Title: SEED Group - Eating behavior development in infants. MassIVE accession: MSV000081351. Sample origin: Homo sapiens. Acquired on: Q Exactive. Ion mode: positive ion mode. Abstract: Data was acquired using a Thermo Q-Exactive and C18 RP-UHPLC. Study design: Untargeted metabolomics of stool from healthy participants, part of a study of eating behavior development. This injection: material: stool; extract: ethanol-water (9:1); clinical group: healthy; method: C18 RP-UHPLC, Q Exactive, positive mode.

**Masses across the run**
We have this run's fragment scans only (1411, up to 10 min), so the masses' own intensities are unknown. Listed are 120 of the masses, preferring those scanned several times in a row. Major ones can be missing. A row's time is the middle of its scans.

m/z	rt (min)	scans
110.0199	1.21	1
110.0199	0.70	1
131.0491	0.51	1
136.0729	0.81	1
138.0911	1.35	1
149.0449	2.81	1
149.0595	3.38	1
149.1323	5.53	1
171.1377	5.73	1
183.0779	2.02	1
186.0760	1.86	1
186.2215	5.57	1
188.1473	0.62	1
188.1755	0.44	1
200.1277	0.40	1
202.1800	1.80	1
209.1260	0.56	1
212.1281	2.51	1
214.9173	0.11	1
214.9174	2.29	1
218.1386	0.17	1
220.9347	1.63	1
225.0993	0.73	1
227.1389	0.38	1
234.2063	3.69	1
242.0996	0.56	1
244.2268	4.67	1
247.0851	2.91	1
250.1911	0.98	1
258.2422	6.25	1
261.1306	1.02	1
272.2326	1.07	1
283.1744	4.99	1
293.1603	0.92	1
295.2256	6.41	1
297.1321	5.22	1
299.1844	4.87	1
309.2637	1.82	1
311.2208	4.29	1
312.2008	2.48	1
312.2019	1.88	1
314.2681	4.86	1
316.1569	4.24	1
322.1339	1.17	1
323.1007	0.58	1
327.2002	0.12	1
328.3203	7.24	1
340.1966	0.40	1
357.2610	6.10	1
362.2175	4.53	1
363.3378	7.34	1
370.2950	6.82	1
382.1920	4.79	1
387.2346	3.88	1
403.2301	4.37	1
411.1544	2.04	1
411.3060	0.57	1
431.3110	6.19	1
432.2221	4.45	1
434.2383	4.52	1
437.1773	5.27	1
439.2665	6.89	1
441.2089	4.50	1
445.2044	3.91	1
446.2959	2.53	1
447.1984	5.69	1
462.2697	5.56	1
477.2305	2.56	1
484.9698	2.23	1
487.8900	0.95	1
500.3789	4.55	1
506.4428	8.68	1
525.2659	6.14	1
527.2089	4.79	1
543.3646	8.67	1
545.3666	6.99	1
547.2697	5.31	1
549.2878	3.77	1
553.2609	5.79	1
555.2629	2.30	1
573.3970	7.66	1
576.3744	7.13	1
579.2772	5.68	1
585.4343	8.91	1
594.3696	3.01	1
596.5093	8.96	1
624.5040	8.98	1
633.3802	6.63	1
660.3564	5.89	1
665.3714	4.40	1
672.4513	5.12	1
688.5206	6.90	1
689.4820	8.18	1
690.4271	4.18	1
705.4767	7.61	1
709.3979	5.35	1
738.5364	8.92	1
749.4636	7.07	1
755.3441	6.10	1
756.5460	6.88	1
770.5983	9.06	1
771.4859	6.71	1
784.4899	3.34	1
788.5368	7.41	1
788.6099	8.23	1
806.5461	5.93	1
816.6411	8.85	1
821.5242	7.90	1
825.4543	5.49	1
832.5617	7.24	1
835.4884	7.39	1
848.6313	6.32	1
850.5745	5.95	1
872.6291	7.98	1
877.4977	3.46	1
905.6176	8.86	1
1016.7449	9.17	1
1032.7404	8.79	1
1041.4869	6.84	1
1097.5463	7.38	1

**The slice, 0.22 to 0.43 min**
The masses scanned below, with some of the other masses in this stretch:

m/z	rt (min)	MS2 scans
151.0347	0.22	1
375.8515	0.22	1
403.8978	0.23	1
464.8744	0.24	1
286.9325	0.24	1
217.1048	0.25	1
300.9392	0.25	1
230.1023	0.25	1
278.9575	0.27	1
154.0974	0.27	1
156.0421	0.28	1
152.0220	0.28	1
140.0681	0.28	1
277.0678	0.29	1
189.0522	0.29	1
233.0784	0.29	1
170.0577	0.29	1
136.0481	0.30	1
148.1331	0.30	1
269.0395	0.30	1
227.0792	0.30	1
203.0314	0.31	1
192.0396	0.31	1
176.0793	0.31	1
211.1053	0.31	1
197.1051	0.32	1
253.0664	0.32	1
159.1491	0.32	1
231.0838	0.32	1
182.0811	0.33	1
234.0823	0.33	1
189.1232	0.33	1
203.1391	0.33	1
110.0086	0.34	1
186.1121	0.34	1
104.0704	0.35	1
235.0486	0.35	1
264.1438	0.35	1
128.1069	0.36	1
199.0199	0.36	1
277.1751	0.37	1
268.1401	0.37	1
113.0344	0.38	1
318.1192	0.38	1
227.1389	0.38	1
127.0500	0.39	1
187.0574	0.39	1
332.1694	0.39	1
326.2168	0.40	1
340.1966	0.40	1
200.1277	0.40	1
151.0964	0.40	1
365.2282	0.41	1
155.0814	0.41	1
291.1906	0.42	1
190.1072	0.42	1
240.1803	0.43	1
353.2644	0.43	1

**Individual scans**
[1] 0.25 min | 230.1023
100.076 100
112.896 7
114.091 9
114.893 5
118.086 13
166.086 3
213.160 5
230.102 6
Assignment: Best ion formula, uncertain: C10H16NO5+. Confidence 0.89.
Peak formulas, by exact mass:
100.076 C5H10NO+
114.091 C6H12NO+
118.086 C5H12NO2+
230.102 C10H16NO5+ precursor

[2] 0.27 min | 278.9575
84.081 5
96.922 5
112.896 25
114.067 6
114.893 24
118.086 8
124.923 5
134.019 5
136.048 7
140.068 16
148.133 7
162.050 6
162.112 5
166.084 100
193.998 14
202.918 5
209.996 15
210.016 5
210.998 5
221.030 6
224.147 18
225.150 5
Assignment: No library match. No confident formula.

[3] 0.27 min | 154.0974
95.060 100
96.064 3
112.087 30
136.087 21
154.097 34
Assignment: [M+H]+ of C7H11N3O, probably N-Acetylhistamine, CC(=O)NCCc1c[nH]cn1. Confidence 0.88.
Possible structures for C7H11N3O [M+H]+ (probability):
N-Acetylhistamine, CC(=O)NCCc1c[nH]cn1 0.88
other 0.12
Peak formulas, by exact mass:
95.060 C5H7N2+ loss of C2H5NO
112.087 C5H10N3+ loss of C2H2O
136.087 C7H10N3+ loss of H2O
154.097 C7H12N3O+ precursor

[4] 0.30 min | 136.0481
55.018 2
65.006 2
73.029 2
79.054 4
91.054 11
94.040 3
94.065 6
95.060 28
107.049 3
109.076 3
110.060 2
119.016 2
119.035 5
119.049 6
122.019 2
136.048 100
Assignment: Ion formula C4H7N3NaO+; adduct and structure open. Another ion of the same compound would help confirm this.

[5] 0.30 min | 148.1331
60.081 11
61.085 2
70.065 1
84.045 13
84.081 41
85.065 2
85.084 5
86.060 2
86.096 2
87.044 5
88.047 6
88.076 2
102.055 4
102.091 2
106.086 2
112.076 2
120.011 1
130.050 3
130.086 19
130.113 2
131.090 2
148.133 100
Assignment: Ion formula C7H18NO2+; adduct and structure open. Confidence 0.95.
Possible structures for C7H18NO2 [M]+ (probability):
2,2-dimethoxyethyl(trimethyl)azanium, COC(C[N+](C)(C)C)OC 0.10
2,4-dihydroxybutyl(trimethyl)azanium, C[N+](C)(C)CC(O)CCO 0.09
2-(2-hydroxyethoxy)ethyl-trimethylazanium, C[N+](C)(C)CCOCCO 0.05
CC(O)C(O)C[N+](C)(C)C (in silico) 0.04
other 0.72
Peak formulas, by exact mass:
60.081 C3H10N+ loss of C4H8O2
84.081 C5H10N+
85.065 C5H9O+
86.060 C4H8NO+
86.096 C5H12N+ loss of C2H6O2
88.076 C4H10NO+ loss of C3H8O
102.091 C5H12NO+ loss of C2H6O
106.086 C4H12NO2+ loss of C3H6
148.133 C7H18NO2+ precursor

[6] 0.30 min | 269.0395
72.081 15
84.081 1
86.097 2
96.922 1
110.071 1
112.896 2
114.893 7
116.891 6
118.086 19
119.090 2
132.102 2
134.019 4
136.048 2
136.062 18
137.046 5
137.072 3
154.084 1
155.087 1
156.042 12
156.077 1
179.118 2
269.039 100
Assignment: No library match. No confident formula. Small ions: 137.046 C5H5N4O+.

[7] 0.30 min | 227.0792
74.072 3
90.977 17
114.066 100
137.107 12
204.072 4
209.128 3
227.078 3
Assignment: Ion formula C8H16KN2O3+; adduct and structure open. Another ion of the same compound would help confirm this.

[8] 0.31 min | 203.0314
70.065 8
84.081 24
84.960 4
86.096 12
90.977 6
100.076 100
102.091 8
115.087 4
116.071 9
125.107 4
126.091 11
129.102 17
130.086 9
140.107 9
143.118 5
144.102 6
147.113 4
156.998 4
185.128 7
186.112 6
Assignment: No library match. No confident formula. Small ions: 70.065 C4H8N+.

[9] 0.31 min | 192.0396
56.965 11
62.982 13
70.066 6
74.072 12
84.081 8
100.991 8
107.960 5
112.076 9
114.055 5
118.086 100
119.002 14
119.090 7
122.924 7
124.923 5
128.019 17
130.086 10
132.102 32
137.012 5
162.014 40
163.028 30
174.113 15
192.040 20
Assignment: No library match. No confident formula. Small ions: 114.055 C5H8NO2+.

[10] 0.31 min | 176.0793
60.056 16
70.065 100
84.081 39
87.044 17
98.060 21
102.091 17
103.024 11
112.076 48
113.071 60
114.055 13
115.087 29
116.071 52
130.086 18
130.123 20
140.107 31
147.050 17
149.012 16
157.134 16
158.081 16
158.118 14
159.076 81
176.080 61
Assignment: Elutes with scan 3, and the two masses fit one molecule, C7H11N3O, as [M+H]+ there and [M+Na]+ here. That would make the ion C7H11N3NaO+.
Peak formulas, by exact mass:
70.065 C4H8N+
84.081 C5H10N+ loss of C2HN2NaO
98.060 C5H8NO+ loss of C2H3N2Na
112.076 C6H10NO+ loss of CHN2Na
113.071 C5H9N2O+ loss of C2H2NNa
159.076 C7H10N3Na+•
176.080 C7H11N3NaO+ precursor

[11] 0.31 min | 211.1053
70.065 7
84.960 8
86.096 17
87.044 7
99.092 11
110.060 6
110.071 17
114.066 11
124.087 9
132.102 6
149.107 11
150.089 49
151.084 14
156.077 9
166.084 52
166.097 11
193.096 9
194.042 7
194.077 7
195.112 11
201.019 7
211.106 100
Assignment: Likely formula C8H16N2O3 ([M+Na]+, ion C8H16N2NaO3+). Confidence 0.77. Likely class: Carboxylic acids and derivatives.
Possible structures for C8H16N2O3 [M+Na]+ (probability):
N-alpha-acetyllysine, CC(=O)NC(CCCCN)C(=O)O 0.35
other 0.65
Peak formulas, by exact mass:
70.065 C4H8N+
86.096 C5H12N+
87.044 C4H7O2+
99.092 C5H11N2+
110.060 C6H8NO+
132.102 C6H14NO2+ loss of C2H2NNaO
150.089 C7H13NNaO+ loss of CH3NO2
151.084 C6H12N2NaO+ loss of C2H4O2
166.084 C7H13NNaO2+ loss of CH3NO
211.106 C8H16N2NaO3+ precursor

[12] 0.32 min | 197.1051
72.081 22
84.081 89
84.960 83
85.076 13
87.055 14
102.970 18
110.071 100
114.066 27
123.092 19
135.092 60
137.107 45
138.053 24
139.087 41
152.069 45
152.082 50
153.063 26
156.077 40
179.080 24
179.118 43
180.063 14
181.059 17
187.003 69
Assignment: Best ion formula, uncertain: C8H18KN2O+. Another ion of the same compound would help confirm this. Some main peaks are unassigned, so the spectrum may be mixed.

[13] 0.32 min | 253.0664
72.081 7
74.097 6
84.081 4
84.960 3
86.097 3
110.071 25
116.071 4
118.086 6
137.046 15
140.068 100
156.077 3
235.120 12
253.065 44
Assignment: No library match. No confident formula. Small ions: 137.046 C5H5N4O+.

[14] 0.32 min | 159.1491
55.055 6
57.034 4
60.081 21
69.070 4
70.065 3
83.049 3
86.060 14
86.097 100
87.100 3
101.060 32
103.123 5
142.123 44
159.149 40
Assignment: Level 2: C3:0 Cadaverine | C8H18N2O | [M+H]+ | CCC(=O)NCCCCCN.
Peak formulas, by exact mass:
55.055 C4H7+
57.034 C3H5O+
60.081 C3H10N+ loss of C5H9NO
69.070 C5H9+ loss of C3H10N2O
70.065 C4H8N+ loss of C4H11NO
83.049 C5H7O+
86.060 C4H8NO+ loss of C4H11N
86.097 C5H12N+ loss of C3H7NO
103.123 C5H15N2+ loss of C3H4O
142.123 C8H16NO+ loss of NH3
159.149 C8H19N2O+ precursor

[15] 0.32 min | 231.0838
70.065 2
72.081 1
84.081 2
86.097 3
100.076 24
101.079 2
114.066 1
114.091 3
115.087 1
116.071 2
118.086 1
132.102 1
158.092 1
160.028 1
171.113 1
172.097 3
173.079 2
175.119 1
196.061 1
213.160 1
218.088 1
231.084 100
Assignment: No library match. Ranked ion formulas (unconfirmed): C6H11N6O4+ 0.10. Small ions: 114.066 C4H8N3O+, 100.076 C5H10NO+, 84.081 C5H10N+, 70.065 C4H8N+.

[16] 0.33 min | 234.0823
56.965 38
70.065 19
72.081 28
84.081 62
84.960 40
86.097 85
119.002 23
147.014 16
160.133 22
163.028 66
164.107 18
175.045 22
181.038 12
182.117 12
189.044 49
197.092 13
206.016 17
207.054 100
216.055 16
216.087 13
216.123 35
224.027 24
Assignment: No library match. No confident formula.

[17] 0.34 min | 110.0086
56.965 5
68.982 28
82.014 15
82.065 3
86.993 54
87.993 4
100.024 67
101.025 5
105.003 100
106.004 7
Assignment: Likely magnesium adduct ion: MgC3H4NO2+. Confidence 0.96.

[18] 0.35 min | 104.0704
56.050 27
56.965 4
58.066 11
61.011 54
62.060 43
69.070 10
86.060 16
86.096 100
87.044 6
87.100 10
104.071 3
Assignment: Ion formula C4H10NO2+; adduct and structure open. This scan alone may not settle the call. Some main peaks are unassigned, so the spectrum may be mixed.

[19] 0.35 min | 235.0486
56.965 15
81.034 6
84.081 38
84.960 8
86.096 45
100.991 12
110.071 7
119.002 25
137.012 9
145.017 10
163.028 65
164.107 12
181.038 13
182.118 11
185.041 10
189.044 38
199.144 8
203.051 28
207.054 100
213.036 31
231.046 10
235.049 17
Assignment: Likely metal adduct ion. This scan alone may not settle the call. Confidence 0.88.

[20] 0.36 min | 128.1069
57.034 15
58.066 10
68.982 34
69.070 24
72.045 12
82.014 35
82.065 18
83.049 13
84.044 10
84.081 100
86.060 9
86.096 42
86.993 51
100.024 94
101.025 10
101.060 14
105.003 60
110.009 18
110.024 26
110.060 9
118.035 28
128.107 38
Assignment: Ion formula C7H14NO+; adduct and structure open. This scan alone may not settle the call.

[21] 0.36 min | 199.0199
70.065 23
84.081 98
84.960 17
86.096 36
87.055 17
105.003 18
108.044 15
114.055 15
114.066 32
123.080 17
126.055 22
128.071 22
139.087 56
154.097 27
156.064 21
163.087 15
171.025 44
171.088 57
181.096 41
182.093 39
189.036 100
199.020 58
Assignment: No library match. No confident formula. Precursor loses CO to 171.025.

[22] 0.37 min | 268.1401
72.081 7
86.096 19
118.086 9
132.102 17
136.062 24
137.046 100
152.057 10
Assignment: Likely formula C11H17N5O3 ([M+H]+, ion C11H18N5O3+). Confidence 0.90. Likely class: Carboxylic acids and derivatives.
Peak formulas, by exact mass:
72.081 C4H10N+
86.096 C5H12N+
118.086 C5H12NO2+
132.102 C6H14NO2+
136.062 C5H6N5+
137.046 C5H5N4O+
152.057 C5H6N5O+

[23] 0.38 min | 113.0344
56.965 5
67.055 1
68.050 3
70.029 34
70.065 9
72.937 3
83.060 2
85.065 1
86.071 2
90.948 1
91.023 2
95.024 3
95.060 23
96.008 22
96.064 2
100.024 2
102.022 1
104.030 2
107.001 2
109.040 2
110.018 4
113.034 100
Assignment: Likely formula C4H4N2O2 ([M+H]+, ion C4H5N2O2+). Confidence 0.97.
Possible structures for C4H4N2O2 [M+H]+ (probability):
Uracil, O=c1cc[nH]c(=O)[nH]1 0.35
4-iminooxazin-3-one, N=c1cco[nH]c1=O 0.05
other 0.60
Peak formulas, by exact mass:
70.029 C3H4NO+ loss of HNCO
95.024 C4H3N2O+ loss of H2O
96.008 C4H2NO2+ loss of NH3
113.034 C4H5N2O2+ precursor

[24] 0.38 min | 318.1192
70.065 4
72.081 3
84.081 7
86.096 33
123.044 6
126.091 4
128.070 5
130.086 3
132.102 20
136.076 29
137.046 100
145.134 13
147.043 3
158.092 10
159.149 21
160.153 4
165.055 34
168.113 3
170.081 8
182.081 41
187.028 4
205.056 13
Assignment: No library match. Ranked ion formulas (unconfirmed): C14H24NO3S2+ 0.25; C14H16N5O4+ 0.09. Small ions: 170.081 C8H12NO3+, 158.092 C6H12N3O2+, 137.046 C5H5N4O+, 136.076 C8H10NO+, 132.102 C6H14NO2+, 123.044 C7H7O2+, 86.096 C5H12N+, 84.081 C5H10N+.

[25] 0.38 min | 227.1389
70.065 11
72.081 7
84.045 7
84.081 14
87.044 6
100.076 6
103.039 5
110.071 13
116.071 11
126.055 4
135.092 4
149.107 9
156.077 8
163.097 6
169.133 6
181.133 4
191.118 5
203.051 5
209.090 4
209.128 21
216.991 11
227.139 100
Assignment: Likely formula C11H18N2O3 ([M+H]+, ion C11H19N2O3+). Confidence 0.84.
Peak formulas, by exact mass:
70.065 C4H8N+
72.081 C4H10N+
84.045 C4H6NO+
84.081 C5H10N+
87.044 C4H7O2+
100.076 C5H10NO+
103.039 C4H7O3+
116.071 C5H10NO2+
126.055 C6H8NO2+
135.092 C8H11N2+ loss of C3H8O3
149.107 C9H13N2+ loss of C2H6O3
169.133 C9H17N2O+ loss of C2H2O2
181.133 C10H17N2O+ loss of CH2O2
191.118 C11H15N2O+ loss of 2 H2O
209.128 C11H17N2O2+ loss of H2O
227.139 C11H19N2O3+ precursor

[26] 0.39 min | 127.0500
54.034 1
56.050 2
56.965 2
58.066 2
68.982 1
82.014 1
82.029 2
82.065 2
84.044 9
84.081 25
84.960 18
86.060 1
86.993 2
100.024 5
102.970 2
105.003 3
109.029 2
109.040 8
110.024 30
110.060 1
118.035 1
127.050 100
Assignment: Likely Thymine, Cc1cnc(O)nc1O or a close isomer (C5H6N2O2, [M+H]+).

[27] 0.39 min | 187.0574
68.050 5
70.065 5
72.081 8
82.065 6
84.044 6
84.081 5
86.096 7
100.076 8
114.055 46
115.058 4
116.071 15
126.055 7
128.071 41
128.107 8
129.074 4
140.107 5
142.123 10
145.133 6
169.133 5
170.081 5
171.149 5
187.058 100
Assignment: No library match. No confident formula. Small ions: 114.055 C5H8NO2+, 84.044 C4H6NO+, 82.065 C5H8N+, 68.050 C4H6N+.

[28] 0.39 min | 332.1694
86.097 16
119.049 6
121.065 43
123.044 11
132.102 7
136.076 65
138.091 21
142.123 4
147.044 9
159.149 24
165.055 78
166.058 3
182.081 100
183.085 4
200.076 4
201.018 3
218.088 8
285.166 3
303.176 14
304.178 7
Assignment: Best ion formula, uncertain: C15H26NO7+. Confidence 0.51.
Peak formulas, by exact mass:
86.097 C5H12N+
119.049 C8H7O+
121.065 C8H9O+
123.044 C7H7O2+
132.102 C6H14NO2+
136.076 C8H10NO+
138.091 C8H12NO+
142.123 C8H16NO+
147.044 C9H7O2+
165.055 C9H9O3+
182.081 C9H12NO3+
200.076 C5H14NO7+

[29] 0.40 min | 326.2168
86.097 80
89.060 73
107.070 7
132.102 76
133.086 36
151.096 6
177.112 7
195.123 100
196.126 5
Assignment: Best ion formula, uncertain: C14H32NO7+. Another ion of the same compound would help confirm this. Confidence 0.72.
Peak formulas, by exact mass:
86.097 C5H12N+
89.060 C4H9O2+
107.070 C4H11O3+
132.102 C6H14NO2+
151.096 C6H15O4+
177.112 C8H17O4+
195.123 C8H19O5+

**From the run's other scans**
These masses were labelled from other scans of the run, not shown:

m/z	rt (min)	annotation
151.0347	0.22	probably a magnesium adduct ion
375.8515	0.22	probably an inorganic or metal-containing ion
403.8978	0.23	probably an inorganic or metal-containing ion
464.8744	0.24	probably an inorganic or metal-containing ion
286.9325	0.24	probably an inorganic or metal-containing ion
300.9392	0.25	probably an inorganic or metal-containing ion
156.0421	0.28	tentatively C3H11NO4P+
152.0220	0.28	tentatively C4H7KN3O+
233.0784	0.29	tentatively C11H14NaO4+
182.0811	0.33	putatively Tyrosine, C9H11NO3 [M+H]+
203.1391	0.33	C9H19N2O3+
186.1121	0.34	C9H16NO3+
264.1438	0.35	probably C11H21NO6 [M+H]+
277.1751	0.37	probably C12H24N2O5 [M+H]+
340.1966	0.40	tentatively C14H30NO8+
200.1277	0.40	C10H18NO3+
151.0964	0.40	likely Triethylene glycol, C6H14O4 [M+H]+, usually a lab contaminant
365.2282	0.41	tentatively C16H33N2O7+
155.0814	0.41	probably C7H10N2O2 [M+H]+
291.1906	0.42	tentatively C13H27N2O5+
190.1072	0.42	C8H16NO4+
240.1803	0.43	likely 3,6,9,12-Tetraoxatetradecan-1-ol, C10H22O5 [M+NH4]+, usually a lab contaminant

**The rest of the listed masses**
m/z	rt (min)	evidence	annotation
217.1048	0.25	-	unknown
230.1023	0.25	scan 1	tentatively C10H16NO5+
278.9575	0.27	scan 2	unknown
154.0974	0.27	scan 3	likely N-Acetylhistamine, C7H11N3O [M+H]+
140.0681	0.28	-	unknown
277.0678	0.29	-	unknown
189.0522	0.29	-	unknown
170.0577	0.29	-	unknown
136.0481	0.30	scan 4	probably C4H7N3NaO+
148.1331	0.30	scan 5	C7H18NO2+
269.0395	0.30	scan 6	unknown
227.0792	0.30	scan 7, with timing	probably [M+K]+ of the molecule that gives 211.1053 (C8H16N2O3)
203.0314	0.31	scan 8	unknown
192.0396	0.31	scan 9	unknown
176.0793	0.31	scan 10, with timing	probably [M+Na]+ of the molecule that gives 154.0974 (likely N-Acetylhistamine)
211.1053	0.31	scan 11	probably C8H16N2O3 [M+Na]+
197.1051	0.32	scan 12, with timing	probably [M+K]+ of the molecule that gives 159.1491 (putatively C3:0 Cadaverine)
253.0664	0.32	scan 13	unknown
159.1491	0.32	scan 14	putatively C3:0 Cadaverine, C8H18N2O [M+H]+
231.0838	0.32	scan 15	unknown
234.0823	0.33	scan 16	unknown
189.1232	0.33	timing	probably [M+H]+ of the molecule that gives 211.1053 (C8H16N2O3)
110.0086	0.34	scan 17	probably a magnesium adduct ion
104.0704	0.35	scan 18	probably C4H10NO2+ (the spectrum may be mixed)
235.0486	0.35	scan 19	probably a metal adduct ion
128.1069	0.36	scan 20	probably C7H14NO+
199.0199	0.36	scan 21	unknown
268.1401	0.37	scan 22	probably C11H17N5O3 [M+H]+
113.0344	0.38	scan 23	probably C4H4N2O2 [M+H]+
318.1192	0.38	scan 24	unknown
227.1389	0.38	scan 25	probably C11H18N2O3 [M+H]+
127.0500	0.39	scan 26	likely Thymine or an isomer, C5H6N2O2 [M+H]+
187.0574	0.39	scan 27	unknown
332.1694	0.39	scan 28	tentatively C15H26NO7+
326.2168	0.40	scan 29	tentatively C14H32NO7+
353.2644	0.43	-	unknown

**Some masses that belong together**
- At 0.27 min, 2 masses probably come from one molecule, likely N-Acetylhistamine (C7H11N3O): 154.0974 [M+H]+ and 176.0793 [M+Na]+.
- At 0.31 min, 3 masses probably come from one molecule, C8H16N2O3: 211.1053 [M+Na]+, 189.1232 [M+H]+ and 227.0792 [M+K]+.
- At 0.32 min, 2 masses probably come from one molecule, putatively C3:0 Cadaverine (C8H18N2O): 159.1491 [M+H]+ and 197.1051 [M+K]+.